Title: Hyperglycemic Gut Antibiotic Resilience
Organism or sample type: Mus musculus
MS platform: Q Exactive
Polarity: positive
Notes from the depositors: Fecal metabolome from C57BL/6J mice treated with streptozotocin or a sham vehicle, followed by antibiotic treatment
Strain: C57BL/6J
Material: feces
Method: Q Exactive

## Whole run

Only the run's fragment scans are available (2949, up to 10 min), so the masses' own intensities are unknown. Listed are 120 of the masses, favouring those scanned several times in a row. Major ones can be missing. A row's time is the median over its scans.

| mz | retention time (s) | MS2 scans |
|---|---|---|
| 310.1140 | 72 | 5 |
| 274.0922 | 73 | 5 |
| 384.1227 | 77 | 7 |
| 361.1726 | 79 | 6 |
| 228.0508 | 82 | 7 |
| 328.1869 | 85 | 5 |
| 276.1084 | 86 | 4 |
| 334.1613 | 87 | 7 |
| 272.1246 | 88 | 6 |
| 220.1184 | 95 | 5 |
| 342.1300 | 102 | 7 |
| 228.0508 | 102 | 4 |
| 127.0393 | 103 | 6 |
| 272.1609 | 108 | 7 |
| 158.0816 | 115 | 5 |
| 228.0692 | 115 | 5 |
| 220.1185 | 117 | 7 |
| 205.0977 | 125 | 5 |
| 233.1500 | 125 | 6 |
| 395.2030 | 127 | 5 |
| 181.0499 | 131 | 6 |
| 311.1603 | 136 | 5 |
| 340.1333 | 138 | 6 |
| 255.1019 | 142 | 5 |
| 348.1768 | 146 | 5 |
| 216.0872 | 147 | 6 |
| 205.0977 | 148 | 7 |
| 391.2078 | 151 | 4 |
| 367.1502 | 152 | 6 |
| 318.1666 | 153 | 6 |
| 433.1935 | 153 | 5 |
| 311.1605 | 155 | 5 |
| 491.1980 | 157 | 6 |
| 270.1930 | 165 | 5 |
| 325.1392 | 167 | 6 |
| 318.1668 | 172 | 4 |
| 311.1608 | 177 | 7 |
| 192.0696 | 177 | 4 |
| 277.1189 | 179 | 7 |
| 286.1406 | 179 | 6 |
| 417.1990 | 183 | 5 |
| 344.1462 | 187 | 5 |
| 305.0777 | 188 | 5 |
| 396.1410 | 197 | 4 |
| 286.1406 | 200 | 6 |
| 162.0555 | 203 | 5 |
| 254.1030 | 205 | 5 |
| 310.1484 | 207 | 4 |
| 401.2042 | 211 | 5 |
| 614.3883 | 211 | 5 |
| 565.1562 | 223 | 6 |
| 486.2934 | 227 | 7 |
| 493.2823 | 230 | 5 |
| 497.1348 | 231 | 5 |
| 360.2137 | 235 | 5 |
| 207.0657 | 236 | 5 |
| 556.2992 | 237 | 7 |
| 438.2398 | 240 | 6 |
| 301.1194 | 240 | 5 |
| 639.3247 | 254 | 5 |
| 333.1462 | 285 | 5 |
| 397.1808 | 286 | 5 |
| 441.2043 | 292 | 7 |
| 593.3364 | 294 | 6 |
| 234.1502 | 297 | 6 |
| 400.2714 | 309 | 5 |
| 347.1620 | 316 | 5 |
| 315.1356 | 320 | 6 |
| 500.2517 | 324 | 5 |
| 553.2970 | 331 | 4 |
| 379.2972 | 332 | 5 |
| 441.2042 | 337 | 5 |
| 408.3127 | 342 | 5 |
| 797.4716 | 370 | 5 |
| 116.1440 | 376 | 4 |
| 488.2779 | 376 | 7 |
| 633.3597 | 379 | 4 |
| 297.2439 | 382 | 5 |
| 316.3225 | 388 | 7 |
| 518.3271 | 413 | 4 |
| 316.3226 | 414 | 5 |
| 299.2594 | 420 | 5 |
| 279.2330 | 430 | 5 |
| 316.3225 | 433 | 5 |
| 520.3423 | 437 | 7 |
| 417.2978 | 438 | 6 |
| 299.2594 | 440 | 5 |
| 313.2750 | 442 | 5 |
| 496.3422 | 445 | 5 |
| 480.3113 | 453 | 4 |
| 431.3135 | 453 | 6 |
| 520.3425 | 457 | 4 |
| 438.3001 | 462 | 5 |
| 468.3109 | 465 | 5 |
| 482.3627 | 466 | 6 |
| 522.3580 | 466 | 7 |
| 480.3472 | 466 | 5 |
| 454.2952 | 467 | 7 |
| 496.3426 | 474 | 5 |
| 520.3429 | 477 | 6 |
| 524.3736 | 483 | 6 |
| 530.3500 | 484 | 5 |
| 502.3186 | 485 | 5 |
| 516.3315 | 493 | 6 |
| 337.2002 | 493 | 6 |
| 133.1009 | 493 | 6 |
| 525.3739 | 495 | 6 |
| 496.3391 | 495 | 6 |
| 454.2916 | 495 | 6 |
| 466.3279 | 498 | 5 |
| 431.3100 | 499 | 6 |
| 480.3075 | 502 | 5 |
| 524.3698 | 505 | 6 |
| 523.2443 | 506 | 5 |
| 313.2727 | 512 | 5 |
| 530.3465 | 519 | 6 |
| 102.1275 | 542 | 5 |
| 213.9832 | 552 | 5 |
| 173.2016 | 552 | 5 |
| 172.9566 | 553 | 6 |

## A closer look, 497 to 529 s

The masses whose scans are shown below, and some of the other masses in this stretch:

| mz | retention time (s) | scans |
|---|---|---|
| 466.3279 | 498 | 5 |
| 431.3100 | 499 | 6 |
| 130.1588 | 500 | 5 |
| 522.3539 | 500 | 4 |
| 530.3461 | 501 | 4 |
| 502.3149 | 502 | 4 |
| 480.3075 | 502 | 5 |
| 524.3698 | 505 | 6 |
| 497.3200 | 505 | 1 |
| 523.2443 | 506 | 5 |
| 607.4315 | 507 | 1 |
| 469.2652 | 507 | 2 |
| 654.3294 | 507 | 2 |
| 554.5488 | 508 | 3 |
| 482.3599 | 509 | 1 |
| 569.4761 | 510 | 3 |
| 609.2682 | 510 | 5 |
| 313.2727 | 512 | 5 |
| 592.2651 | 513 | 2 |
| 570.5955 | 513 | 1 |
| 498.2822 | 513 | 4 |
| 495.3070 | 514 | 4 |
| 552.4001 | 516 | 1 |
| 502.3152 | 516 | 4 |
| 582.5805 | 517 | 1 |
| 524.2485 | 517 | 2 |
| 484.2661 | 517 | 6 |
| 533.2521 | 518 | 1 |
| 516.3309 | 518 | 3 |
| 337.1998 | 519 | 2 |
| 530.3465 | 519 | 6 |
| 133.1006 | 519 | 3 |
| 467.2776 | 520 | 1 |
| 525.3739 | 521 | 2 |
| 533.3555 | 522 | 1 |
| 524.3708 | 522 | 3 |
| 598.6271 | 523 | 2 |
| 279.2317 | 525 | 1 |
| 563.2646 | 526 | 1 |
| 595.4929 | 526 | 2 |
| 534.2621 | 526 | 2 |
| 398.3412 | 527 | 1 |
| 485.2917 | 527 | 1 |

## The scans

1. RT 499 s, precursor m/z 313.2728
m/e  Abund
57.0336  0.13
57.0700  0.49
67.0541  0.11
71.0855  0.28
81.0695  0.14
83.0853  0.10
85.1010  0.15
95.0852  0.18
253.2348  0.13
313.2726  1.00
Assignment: Tentatively the lipid MG 16:0 (C19H38O4, [M+H-H2O]+). This scan alone may not settle the call.
Assigned peaks:
- 57.0336 = C3H5O+
- 57.0700 = C4H9+
- 67.0541 = C5H7+
- 71.0855 = C5H11+
- 81.0695 = C6H9+
- 83.0853 = C6H11+
- 85.1010 = C6H13+
- 95.0852 = C7H11+
- 313.2726 = C19H37O3+ (precursor)

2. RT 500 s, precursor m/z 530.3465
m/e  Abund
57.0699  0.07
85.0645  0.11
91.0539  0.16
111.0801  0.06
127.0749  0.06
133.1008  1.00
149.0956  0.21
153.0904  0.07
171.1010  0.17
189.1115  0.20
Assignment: C31H48NO6+; most likely C31H44O6 as [M+NH4]+. No structure assigned. Likely class: Benzene and substituted derivatives.
Assigned peaks:
- 57.0699 = C4H9+
- 85.0645 = C5H9O+
- 91.0539 = C7H7+
- 111.0801 = C7H11O+
- 127.0749 = C7H11O2+
- 133.1008 = C10H13+
- 149.0956 = C10H13O+
- 171.1010 = C9H15O3+
- 189.1115 = C9H17O4+

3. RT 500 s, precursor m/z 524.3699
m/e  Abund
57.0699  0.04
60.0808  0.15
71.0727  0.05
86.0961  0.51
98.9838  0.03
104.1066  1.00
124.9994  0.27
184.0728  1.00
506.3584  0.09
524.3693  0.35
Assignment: Lipid LPC 18:0 (C26H55NO7P, [M]+), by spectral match. Belongs to lysophosphatidylcholine.
Assigned peaks:
- 60.0808 = C3H10N+
- 86.0961 = C5H12N+
- 104.1066 = C5H14NO+
- 124.9994 = C2H6O4P+
- 184.0728 = C5H15NO4P+
- 524.3693 = C26H55NO7P+ (precursor)

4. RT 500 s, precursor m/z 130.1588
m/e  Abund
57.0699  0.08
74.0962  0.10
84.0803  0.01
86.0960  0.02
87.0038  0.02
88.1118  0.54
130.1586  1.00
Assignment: Composition C8H20N+; not identified further. Likely class: Organonitrogen compounds.
Assigned peaks:
- 57.0699 = C4H9+ loss of C4H11N
- 74.0962 = C4H12N+ loss of C4H8
- 88.1118 = C5H14N+ loss of C3H6
- 130.1586 = C8H20N+ (precursor)

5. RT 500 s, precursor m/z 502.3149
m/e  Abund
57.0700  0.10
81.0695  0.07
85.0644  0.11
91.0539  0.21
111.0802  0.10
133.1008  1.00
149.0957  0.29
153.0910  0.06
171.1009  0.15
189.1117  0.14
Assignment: C29H40O6, [M+NH4]+: C(O)C(O)C1OC(c2ccc(CCC)cc2)OC2C(CCC)OC(c3ccc(CCC)cc3)OC12 or an isomer (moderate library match). Compound class: Benzenoids > Benzene and substituted derivatives.
Assigned peaks:
- 85.0644 = C5H9O+
- 91.0539 = C7H7+
- 133.1008 = C10H13+
- 149.0957 = C10H13O+
- 153.0910 = C9H13O2+
- 189.1117 = C9H17O4+

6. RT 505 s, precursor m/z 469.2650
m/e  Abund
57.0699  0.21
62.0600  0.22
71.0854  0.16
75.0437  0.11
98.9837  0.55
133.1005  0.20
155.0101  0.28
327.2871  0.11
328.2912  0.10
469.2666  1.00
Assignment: Fragments with one fitting formula: 75.0437 C3H7O2+, 71.0854 C5H11+, 62.0600 C2H8NO+, 57.0699 C4H9+. No confident formula. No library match.

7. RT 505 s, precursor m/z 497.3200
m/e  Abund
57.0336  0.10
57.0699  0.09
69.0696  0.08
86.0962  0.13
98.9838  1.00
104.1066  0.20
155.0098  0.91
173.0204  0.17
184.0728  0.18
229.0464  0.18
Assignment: Fragments with one fitting formula: 104.1066 C5H14NO+, 86.0962 C5H12N+, 69.0696 C5H9+, 57.0699 C4H9+, 57.0336 C3H5O+. Often a marker: 104.1066 (choline); isomers are possible. No confident formula. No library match.

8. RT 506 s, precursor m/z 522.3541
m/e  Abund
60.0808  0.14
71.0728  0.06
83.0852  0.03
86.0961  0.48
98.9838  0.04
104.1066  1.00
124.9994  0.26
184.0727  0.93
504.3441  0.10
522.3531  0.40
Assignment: Ion formula probably C26H53NO7P+. This scan alone may not settle the call.
Assigned peaks:
- 60.0808 = C3H10N+
- 86.0961 = C5H12N+
- 104.1066 = C5H14NO+
- 124.9994 = C2H6O4P+
- 184.0727 = C5H15NO4P+
- 504.3441 = C26H51NO6P+ loss of H2O
- 522.3531 = C26H53NO7P+ (precursor)

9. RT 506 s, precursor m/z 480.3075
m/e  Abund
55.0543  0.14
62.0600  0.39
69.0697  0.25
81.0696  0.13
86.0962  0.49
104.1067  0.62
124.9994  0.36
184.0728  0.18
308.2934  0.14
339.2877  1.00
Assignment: Composition C23H47NO7P+; not identified further. Likely class: Glycerophospholipids.
Assigned peaks:
- 55.0543 = C4H7+
- 62.0600 = C2H8NO+
- 69.0697 = C5H9+
- 81.0696 = C6H9+
- 86.0962 = C5H12N+
- 104.1067 = C5H14NO+
- 124.9994 = C2H6O4P+
- 184.0728 = C5H15NO4P+

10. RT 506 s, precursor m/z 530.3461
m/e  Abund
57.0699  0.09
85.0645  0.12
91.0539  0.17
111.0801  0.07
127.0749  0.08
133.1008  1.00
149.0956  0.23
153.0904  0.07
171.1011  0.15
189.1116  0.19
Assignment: C31H48NO6+; most likely C31H44O6 as [M+NH4]+. No structure assigned. Likely class: Benzene and substituted derivatives. This scan alone may not settle the call.
Assigned peaks:
- 57.0699 = C4H9+
- 85.0645 = C5H9O+
- 91.0539 = C7H7+
- 111.0801 = C7H11O+
- 127.0749 = C7H11O2+
- 133.1008 = C10H13+
- 149.0956 = C10H13O+
- 153.0904 = C9H13O2+
- 171.1011 = C9H15O3+
- 189.1116 = C9H17O4+

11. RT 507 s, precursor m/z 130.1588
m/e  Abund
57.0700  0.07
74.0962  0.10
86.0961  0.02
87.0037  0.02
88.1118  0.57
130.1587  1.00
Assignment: Ion formula probably C8H20N+. Likely class: Organonitrogen compounds. This scan alone may not settle the call.
Assigned peaks:
- 57.0700 = C4H9+ loss of C4H11N
- 74.0962 = C4H12N+ loss of C4H8
- 88.1118 = C5H14N+ loss of C3H6
- 130.1587 = C8H20N+ (precursor)

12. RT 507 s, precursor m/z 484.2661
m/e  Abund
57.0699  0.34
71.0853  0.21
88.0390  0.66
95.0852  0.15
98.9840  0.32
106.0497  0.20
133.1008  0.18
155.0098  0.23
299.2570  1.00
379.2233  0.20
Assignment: Ion formula probably C21H43NO9P+. This scan alone may not settle the call.
Assigned peaks:
- 57.0699 = C4H9+
- 71.0853 = C5H11+
- 88.0390 = C3H6NO2+
- 95.0852 = C7H11+
- 98.9840 = H4O4P+
- 106.0497 = C3H8NO3+
- 133.1008 = C10H13+
- 155.0098 = C3H8O5P+
- 379.2233 = C18H36O6P+ loss of C3H7NO3

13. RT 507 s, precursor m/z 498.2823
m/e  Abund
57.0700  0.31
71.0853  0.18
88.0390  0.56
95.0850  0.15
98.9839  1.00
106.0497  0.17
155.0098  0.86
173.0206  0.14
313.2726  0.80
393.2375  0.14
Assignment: Tentatively the lipid LPS 16:0 (C22H44NO9P, [M+H]+).
Assigned peaks:
- 57.0700 = C4H9+
- 71.0853 = C5H11+
- 88.0390 = C3H6NO2+
- 95.0850 = C7H11+
- 98.9839 = H4O4P+
- 106.0497 = C3H8NO3+
- 155.0098 = C3H8O5P+
- 173.0206 = C3H10O6P+

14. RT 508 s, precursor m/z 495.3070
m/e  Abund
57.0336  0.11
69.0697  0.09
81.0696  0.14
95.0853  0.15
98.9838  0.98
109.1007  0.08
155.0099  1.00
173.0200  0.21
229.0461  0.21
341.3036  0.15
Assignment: C24H48O8P+; most likely C24H47O8P as [M+H]+. No structure assigned. Likely class: Glycerophospholipids.
Assigned peaks:
- 57.0336 = C3H5O+
- 69.0697 = C5H9+
- 81.0696 = C6H9+
- 95.0853 = C7H11+
- 98.9838 = H4O4P+
- 109.1007 = C8H13+
- 155.0099 = C3H8O5P+

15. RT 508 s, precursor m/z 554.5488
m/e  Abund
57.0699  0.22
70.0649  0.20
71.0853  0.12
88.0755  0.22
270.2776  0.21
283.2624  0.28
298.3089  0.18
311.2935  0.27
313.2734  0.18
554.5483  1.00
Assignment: Ion formula probably C35H72NO3+. This scan alone may not settle the call.
Assigned peaks:
- 57.0699 = C4H9+
- 71.0853 = C5H11+
- 283.2624 = C18H35O2+
- 311.2935 = C20H39O2+
- 313.2734 = C19H37O3+
- 554.5483 = C35H72NO3+ (precursor)

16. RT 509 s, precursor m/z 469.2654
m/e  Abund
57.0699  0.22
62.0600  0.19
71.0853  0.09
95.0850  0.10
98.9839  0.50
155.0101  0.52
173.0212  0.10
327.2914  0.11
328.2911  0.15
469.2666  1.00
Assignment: Fragments with one fitting formula: 71.0853 C5H11+, 62.0600 C2H8NO+, 57.0699 C4H9+. No confident formula. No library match.

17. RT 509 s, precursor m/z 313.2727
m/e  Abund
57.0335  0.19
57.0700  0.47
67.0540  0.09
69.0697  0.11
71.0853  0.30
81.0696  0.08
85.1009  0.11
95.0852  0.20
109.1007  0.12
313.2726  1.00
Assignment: Tentatively the lipid MG 16:0 (C19H38O4, [M+H-H2O]+). This scan alone may not settle the call.
Assigned peaks:
- 57.0335 = C3H5O+
- 57.0700 = C4H9+
- 67.0540 = C5H7+
- 69.0697 = C5H9+
- 71.0853 = C5H11+
- 81.0696 = C6H9+
- 85.1009 = C6H13+
- 95.0852 = C7H11+
- 109.1007 = C8H13+
- 313.2726 = C19H37O3+ (precursor)

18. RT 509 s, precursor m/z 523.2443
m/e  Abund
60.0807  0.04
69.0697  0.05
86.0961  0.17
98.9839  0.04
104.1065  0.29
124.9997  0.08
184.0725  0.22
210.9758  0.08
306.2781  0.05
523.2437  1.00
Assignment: Elutes with scan 5, and together they fit one molecule, C29H40O6, as [M+NH4]+ there and [M+K]+ here. From this scan alone: Fragments with one fitting formula: 104.1065 C5H14NO+, 86.0961 C5H12N+, 69.0697 C5H9+, 60.0807 C3H10N+. Often a marker: 104.1065 (choline); isomers are possible. No confident formula. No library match.

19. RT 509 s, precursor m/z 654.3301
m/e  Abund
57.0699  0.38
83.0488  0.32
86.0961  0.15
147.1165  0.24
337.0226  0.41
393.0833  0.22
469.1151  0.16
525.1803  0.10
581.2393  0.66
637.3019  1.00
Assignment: Ion formula probably C33H54NO8P2+. This scan alone may not settle the call.

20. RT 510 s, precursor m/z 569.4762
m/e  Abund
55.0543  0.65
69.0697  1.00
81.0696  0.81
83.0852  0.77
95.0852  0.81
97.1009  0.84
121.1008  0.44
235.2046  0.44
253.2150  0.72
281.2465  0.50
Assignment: Ion formula probably C34H65O6+. This scan alone may not settle the call.
Assigned peaks:
- 55.0543 = C4H7+
- 69.0697 = C5H9+
- 81.0696 = C6H9+
- 83.0852 = C6H11+
- 95.0852 = C7H11+
- 97.1009 = C7H13+
- 121.1008 = C9H13+
- 281.2465 = C18H33O2+

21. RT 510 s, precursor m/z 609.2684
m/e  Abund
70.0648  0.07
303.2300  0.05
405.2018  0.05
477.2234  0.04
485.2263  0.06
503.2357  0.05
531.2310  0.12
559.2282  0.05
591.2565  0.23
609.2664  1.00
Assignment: Ion formula probably C31H35F6N4O2+.
Assigned peaks:
- 70.0648 = C4H8N+
- 303.2300 = C18H30F3+
- 405.2018 = C22H27F6+
- 591.2565 = C31H33F6N4O+ loss of H2O
- 609.2664 = C31H35F6N4O2+ (precursor)

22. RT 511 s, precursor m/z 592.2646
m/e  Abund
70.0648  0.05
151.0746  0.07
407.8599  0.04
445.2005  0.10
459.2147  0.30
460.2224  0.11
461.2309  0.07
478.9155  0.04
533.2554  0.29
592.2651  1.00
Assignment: Precursor loses C5H8O4 to 460.2224. Fragments with one fitting formula: 70.0648 C4H8N+. Often a marker: 70.0648 (proline immonium); isomers are possible. Candidate ion formulas, none certain: C30H39N3NaO8+, score 0.12. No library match.

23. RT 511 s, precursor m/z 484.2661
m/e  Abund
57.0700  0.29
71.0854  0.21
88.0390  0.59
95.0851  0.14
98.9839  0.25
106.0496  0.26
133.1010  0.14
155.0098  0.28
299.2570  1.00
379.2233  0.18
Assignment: Tentatively the lipid LPS 15:0 (C21H42NO9P, [M+H]+). This scan alone may not settle the call.
Assigned peaks:
- 57.0700 = C4H9+
- 71.0854 = C5H11+
- 88.0390 = C3H6NO2+
- 95.0851 = C7H11+
- 98.9839 = H4O4P+
- 106.0496 = C3H8NO3+
- 133.1010 = C10H13+
- 155.0098 = C3H8O5P+
- 299.2570 = C18H35O3+ loss of C3H8NO6P
- 379.2233 = C18H36O6P+ loss of C3H7NO3

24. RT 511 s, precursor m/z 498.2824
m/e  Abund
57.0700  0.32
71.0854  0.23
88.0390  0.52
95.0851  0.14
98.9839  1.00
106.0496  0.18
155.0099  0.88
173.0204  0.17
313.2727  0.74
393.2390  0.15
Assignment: Tentatively the lipid LPS 16:0 (C22H44NO9P, [M+H]+).
Assigned peaks:
- 57.0700 = C4H9+
- 71.0854 = C5H11+
- 88.0390 = C3H6NO2+
- 95.0851 = C7H11+
- 98.9839 = H4O4P+
- 106.0496 = C3H8NO3+
- 155.0099 = C3H8O5P+
- 173.0204 = C3H10O6P+
- 313.2727 = C19H37O3+ loss of C3H8NO6P
- 393.2390 = C19H38O6P+ loss of C3H7NO3

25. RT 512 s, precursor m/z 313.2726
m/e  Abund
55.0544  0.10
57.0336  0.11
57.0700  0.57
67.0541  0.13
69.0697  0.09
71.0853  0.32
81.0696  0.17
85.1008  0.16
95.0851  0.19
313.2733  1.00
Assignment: Tentatively the lipid MG 16:0 (C19H38O4, [M+H-H2O]+). This scan alone may not settle the call.
Assigned peaks:
- 55.0544 = C4H7+
- 57.0336 = C3H5O+
- 57.0700 = C4H9+
- 67.0541 = C5H7+
- 69.0697 = C5H9+
- 71.0853 = C5H11+
- 81.0696 = C6H9+
- 85.1008 = C6H13+
- 95.0851 = C7H11+
- 313.2733 = C19H37O3+ (precursor)

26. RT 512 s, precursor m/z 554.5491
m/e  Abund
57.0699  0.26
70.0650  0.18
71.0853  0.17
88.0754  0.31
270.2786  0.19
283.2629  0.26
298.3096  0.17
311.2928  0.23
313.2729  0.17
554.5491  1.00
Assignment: Ion formula probably C35H72NO3+. This scan alone may not settle the call.
Assigned peaks:
- 57.0699 = C4H9+
- 71.0853 = C5H11+
- 270.2786 = C17H36NO+
- 283.2629 = C18H35O2+
- 298.3096 = C19H40NO+
- 313.2729 = C19H37O3+
- 554.5491 = C35H72NO3+ (precursor)

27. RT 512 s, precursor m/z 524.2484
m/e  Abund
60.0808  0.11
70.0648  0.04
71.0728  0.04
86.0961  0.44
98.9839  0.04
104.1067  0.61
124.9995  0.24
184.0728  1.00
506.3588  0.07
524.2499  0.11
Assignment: Fragments with one fitting formula: 104.1067 C5H14NO+, 86.0961 C5H12N+, 60.0808 C3H10N+. Often a marker: 104.1067 (choline); isomers are possible. Candidate ion formulas, none certain: C24H39NNaO10+, score 0.13. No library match.

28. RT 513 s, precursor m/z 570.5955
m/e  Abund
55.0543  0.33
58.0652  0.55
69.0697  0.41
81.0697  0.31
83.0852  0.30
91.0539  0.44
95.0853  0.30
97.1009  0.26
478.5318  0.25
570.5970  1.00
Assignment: Ion formula probably C40H76N+. This scan alone may not settle the call.
Assigned peaks:
- 55.0543 = C4H7+
- 58.0652 = C3H8N+
- 69.0697 = C5H9+
- 81.0697 = C6H9+
- 83.0852 = C6H11+
- 91.0539 = C7H7+
- 95.0853 = C7H11+
- 97.1009 = C7H13+
- 570.5970 = C40H76N+ (precursor)
Structure candidates for C40H76N [M]+, most likely first:
- benzyl-dihexadecyl-methylazanium, CCCCCCCCCCCCCCCC[N+](C)(CCCCCCCCCCCCCCCC)Cc1ccccc1 0.35
- something else 0.65

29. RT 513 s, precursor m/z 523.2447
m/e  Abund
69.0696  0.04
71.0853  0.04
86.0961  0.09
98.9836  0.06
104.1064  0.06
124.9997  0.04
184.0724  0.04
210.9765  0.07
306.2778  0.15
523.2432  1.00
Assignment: This mass peaks at the same time as that of scan 5, and together they fit one molecule, C29H40O6, as [M+NH4]+ there and [M+K]+ here. From this scan alone: Fragments with one fitting formula: 104.1064 C5H14NO+, 86.0961 C5H12N+, 71.0853 C5H11+, 69.0696 C5H9+. Often a marker: 104.1064 (choline); isomers are possible. No confident formula. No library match.

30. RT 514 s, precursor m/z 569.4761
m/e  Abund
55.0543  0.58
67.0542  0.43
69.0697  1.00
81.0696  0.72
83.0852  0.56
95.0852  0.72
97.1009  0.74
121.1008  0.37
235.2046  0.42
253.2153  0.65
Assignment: Fragments with one fitting formula: 97.1009 C7H13+, 83.0852 C6H11+, 81.0696 C6H9+, 69.0697 C5H9+, 67.0542 C5H7+, 55.0543 C4H7+. No confident formula. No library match.

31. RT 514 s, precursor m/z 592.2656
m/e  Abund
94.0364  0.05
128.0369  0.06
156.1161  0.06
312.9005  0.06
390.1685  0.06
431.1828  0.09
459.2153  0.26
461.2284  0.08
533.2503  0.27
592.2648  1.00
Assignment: Candidate ion formulas, none certain: C30H39N3NaO8+, score 0.11. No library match.

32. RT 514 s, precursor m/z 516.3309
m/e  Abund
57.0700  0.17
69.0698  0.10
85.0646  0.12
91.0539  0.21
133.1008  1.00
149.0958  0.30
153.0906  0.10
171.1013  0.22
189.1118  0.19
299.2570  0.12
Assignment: C30H46NO6+; most likely C30H42O6 as [M+NH4]+. No structure assigned.
Assigned peaks:
- 57.0700 = C4H9+
- 69.0698 = C5H9+
- 85.0646 = C5H9O+
- 91.0539 = C7H7+
- 133.1008 = C10H13+
- 149.0958 = C10H13O+
- 153.0906 = C9H13O2+
- 171.1013 = C9H15O3+
- 189.1118 = C9H17O4+
- 299.2570 = C18H35O3+

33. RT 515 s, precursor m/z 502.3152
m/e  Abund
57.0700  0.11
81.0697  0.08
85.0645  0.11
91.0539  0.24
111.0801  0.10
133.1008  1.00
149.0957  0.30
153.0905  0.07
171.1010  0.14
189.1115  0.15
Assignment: Likely CCCc1ccc(C2OC(C(O)CO)C3OC(c4ccc(CCC)cc4)OC(CCC)C3O2)cc1 (C29H40O6, [M+NH4]+). This scan alone may not settle the call.
Assigned peaks:
- 57.0700 = C4H9+
- 81.0697 = C6H9+
- 85.0645 = C5H9O+
- 91.0539 = C7H7+ benzyl/tropylium
- 111.0801 = C7H11O+
- 133.1008 = C10H13+
- 149.0957 = C10H13O+
- 153.0905 = C9H13O2+
- 171.1010 = C9H15O3+
- 189.1115 = C9H17O4+
Structure candidates for C29H40O6 [M+NH4]+, most likely first:
- CCCc1ccc(C2OC(C(O)CO)C3OC(c4ccc(CCC)cc4)OC(CCC)C3O2)cc1 0.73
- something else 0.27

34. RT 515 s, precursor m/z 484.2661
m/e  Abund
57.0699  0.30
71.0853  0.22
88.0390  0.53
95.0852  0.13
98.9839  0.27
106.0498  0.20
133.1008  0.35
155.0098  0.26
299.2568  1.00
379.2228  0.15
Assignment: Ion formula probably C21H43NO9P+. This scan alone may not settle the call.
Assigned peaks:
- 57.0699 = C4H9+
- 71.0853 = C5H11+
- 88.0390 = C3H6NO2+
- 95.0852 = C7H11+
- 98.9839 = H4O4P+
- 106.0498 = C3H8NO3+
- 133.1008 = C10H13+
- 155.0098 = C3H8O5P+

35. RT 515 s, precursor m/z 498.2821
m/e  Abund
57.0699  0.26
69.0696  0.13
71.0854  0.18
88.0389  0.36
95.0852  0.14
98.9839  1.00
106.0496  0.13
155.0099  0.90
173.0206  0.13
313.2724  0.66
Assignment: Tentatively the lipid LPS 16:0 (C22H44NO9P, [M+H]+). This scan alone may not settle the call.
Assigned peaks:
- 57.0699 = C4H9+
- 69.0696 = C5H9+
- 71.0854 = C5H11+
- 88.0389 = C3H6NO2+
- 95.0852 = C7H11+
- 98.9839 = H4O4P+
- 106.0496 = C3H8NO3+
- 155.0099 = C3H8O5P+
- 173.0206 = C3H10O6P+

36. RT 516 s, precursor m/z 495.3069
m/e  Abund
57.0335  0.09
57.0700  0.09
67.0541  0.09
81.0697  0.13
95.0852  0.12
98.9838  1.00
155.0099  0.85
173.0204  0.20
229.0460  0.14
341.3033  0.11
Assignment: C24H48O8P+; most likely C24H47O8P as [M+H]+. No structure assigned. Likely class: Glycerophospholipids.
Assigned peaks:
- 57.0335 = C3H5O+
- 57.0700 = C4H9+
- 67.0541 = C5H7+
- 81.0697 = C6H9+
- 95.0852 = C7H11+
- 98.9838 = H4O4P+
- 155.0099 = C3H8O5P+
- 173.0204 = C3H10O6P+

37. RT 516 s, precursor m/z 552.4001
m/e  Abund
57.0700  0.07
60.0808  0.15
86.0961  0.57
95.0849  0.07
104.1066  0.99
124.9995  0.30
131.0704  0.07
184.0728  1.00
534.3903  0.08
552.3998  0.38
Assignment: C28H59NO7P+; most likely C28H58NO7P as [M+H]+. No structure assigned. Likely class: Glycerophospholipids.
Assigned peaks:
- 57.0700 = C4H9+
- 60.0808 = C3H10N+
- 86.0961 = C5H12N+
- 95.0849 = C7H11+
- 104.1066 = C5H14NO+
- 124.9995 = C2H6O4P+
- 131.0704 = C6H11O3+
- 184.0728 = C5H15NO4P+
- 534.3903 = C28H57NO6P+ loss of H2O
- 552.3998 = C28H59NO7P+ (precursor)

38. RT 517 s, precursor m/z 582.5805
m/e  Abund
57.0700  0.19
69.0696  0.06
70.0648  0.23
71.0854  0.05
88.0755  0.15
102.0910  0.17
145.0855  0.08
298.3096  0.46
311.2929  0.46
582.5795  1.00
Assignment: Ion formula probably C37H76NO3+. This scan alone may not settle the call.
Assigned peaks:
- 57.0700 = C4H9+
- 69.0696 = C5H9+
- 71.0854 = C5H11+
- 145.0855 = C7H13O3+
- 298.3096 = C19H40NO+
- 582.5795 = C37H76NO3+ (precursor)

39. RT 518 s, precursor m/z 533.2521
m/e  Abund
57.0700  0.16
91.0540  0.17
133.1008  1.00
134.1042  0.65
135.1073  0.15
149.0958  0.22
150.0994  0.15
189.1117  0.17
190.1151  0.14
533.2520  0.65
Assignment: Fragments with one fitting formula: 57.0700 C4H9+. No confident formula. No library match.

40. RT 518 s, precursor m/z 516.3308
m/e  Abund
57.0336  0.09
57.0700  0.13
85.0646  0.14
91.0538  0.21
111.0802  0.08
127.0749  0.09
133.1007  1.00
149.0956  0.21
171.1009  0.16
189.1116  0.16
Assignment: Ion formula probably C30H46NO6+. This scan alone may not settle the call.
Assigned peaks:
- 57.0336 = C3H5O+
- 57.0700 = C4H9+
- 85.0646 = C5H9O+
- 91.0538 = C7H7+
- 111.0802 = C7H11O+
- 127.0749 = C7H11O2+
- 133.1007 = C10H13+
- 149.0956 = C10H13O+
- 189.1116 = C9H17O4+

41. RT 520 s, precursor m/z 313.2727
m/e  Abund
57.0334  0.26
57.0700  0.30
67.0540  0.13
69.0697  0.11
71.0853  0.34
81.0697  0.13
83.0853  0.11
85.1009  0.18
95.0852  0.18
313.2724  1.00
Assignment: Fragments with one fitting formula: 85.1009 C6H13+, 83.0853 C6H11+, 81.0697 C6H9+, 71.0853 C5H11+, 69.0697 C5H9+, 67.0540 C5H7+, 57.0700 C4H9+, 57.0334 C3H5O+. Candidate ion formulas, none certain: C19H37O3+, score 0.34. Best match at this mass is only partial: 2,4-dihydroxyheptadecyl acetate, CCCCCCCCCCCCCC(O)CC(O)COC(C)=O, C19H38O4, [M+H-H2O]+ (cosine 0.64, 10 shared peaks).

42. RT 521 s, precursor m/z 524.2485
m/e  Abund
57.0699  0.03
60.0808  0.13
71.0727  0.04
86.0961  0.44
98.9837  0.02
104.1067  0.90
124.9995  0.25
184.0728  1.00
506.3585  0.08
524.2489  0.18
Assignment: Fragments with one fitting formula: 104.1067 C5H14NO+, 86.0961 C5H12N+, 60.0808 C3H10N+. Often a marker: 104.1067 (choline); isomers are possible. Candidate ion formulas, none certain: C24H39NNaO10+, score 0.27. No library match.

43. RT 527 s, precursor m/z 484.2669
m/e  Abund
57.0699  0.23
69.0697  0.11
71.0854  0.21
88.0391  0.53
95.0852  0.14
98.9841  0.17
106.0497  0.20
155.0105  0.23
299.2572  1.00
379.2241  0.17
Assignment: Tentatively the lipid LPS 15:0 (C21H42NO9P, [M+H]+). This scan alone may not settle the call.
Assigned peaks:
- 57.0699 = C4H9+
- 69.0697 = C5H9+
- 71.0854 = C5H11+
- 88.0391 = C3H6NO2+
- 95.0852 = C7H11+
- 98.9841 = H4O4P+
- 106.0497 = C3H8NO3+
- 155.0105 = C3H8O5P+
- 299.2572 = C18H35O3+ loss of C3H8NO6P
- 379.2241 = C18H36O6P+ loss of C3H7NO3

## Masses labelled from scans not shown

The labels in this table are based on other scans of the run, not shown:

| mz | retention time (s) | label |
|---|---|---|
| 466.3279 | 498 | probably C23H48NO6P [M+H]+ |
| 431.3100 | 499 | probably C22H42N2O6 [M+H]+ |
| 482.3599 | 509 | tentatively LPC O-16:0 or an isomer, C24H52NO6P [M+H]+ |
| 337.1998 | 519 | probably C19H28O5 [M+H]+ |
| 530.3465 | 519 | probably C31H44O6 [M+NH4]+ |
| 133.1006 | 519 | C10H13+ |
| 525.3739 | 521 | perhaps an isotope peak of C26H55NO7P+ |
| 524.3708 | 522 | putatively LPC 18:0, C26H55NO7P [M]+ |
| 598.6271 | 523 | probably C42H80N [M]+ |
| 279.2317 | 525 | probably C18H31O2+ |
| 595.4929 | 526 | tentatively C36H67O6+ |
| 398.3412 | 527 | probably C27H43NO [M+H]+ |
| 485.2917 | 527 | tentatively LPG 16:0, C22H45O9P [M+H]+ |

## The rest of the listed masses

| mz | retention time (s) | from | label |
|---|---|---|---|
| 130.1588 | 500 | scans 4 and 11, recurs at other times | C8H20N+ (perhaps background, or a peak's tail) |
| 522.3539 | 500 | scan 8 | tentatively C26H53NO7P+ |
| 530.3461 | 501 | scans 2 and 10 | probably C31H44O6 [M+NH4]+ |
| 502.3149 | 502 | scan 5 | tentatively CCCc1ccc(C2OC(C(O)CO)C3OC(c4ccc(CCC)cc4)OC(CCC)C3O2)cc1 or an isomer, C29H40O6 [M+NH4]+ |
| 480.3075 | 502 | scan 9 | C23H47NO7P+ |
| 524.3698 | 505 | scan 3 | putatively LPC 18:0, C26H55NO7P [M]+ |
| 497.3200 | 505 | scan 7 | unknown |
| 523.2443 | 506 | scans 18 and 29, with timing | probably [M+K]+ of the molecule that gives 502.3149 (C29H40O6) |
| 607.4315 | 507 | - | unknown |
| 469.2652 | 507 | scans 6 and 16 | unknown |
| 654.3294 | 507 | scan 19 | tentatively C33H54NO8P2+ |
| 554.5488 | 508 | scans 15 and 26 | tentatively C35H72NO3+ |
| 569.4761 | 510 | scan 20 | tentatively C34H65O6+ |
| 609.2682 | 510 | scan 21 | tentatively C31H35F6N4O2+ |
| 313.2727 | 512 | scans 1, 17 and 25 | tentatively MG 16:0, C19H38O4 [M+H-H2O]+ |
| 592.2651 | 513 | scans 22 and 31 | unknown |
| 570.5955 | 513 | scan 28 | tentatively C40H76N+ |
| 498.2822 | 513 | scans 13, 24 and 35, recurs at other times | tentatively LPS 16:0, C22H44NO9P [M+H]+ (perhaps background, or a peak's tail) |
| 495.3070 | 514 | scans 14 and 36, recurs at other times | probably C24H47O8P [M+H]+ (perhaps background, or a peak's tail) |
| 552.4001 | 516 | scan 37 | probably C28H58NO7P [M+H]+ |
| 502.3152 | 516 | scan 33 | likely CCCc1ccc(C2OC(C(O)CO)C3OC(c4ccc(CCC)cc4)OC(CCC)C3O2)cc1, C29H40O6 [M+NH4]+ |
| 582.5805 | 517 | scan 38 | tentatively C37H76NO3+ |
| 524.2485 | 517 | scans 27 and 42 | unknown |
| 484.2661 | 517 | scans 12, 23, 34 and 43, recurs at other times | tentatively LPS 15:0, C21H42NO9P [M+H]+ (perhaps background, or a peak's tail) |
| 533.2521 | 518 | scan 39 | unknown |
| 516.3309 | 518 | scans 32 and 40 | probably C30H42O6 [M+NH4]+ |
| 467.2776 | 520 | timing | probably [M+H-H2O]+ of the molecule that gives 502.3152 (C29H40O6) |
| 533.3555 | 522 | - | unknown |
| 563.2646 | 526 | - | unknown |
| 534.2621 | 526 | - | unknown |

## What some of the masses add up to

- At 502 s, 2 masses probably come from one molecule, tentatively CCCc1ccc(C2OC(C(O)CO)C3OC(c4ccc(CCC)cc4)OC(CCC)C3O2)cc1 or an isomer (C29H40O6): 502.3149 [M+NH4]+ and 523.2443 [M+K]+.
- At 516 s, 2 masses probably come from one molecule, likely CCCc1ccc(C2OC(C(O)CO)C3OC(c4ccc(CCC)cc4)OC(CCC)C3O2)cc1 (C29H40O6): 502.3152 [M+NH4]+ and 467.2776 [M+H-H2O]+.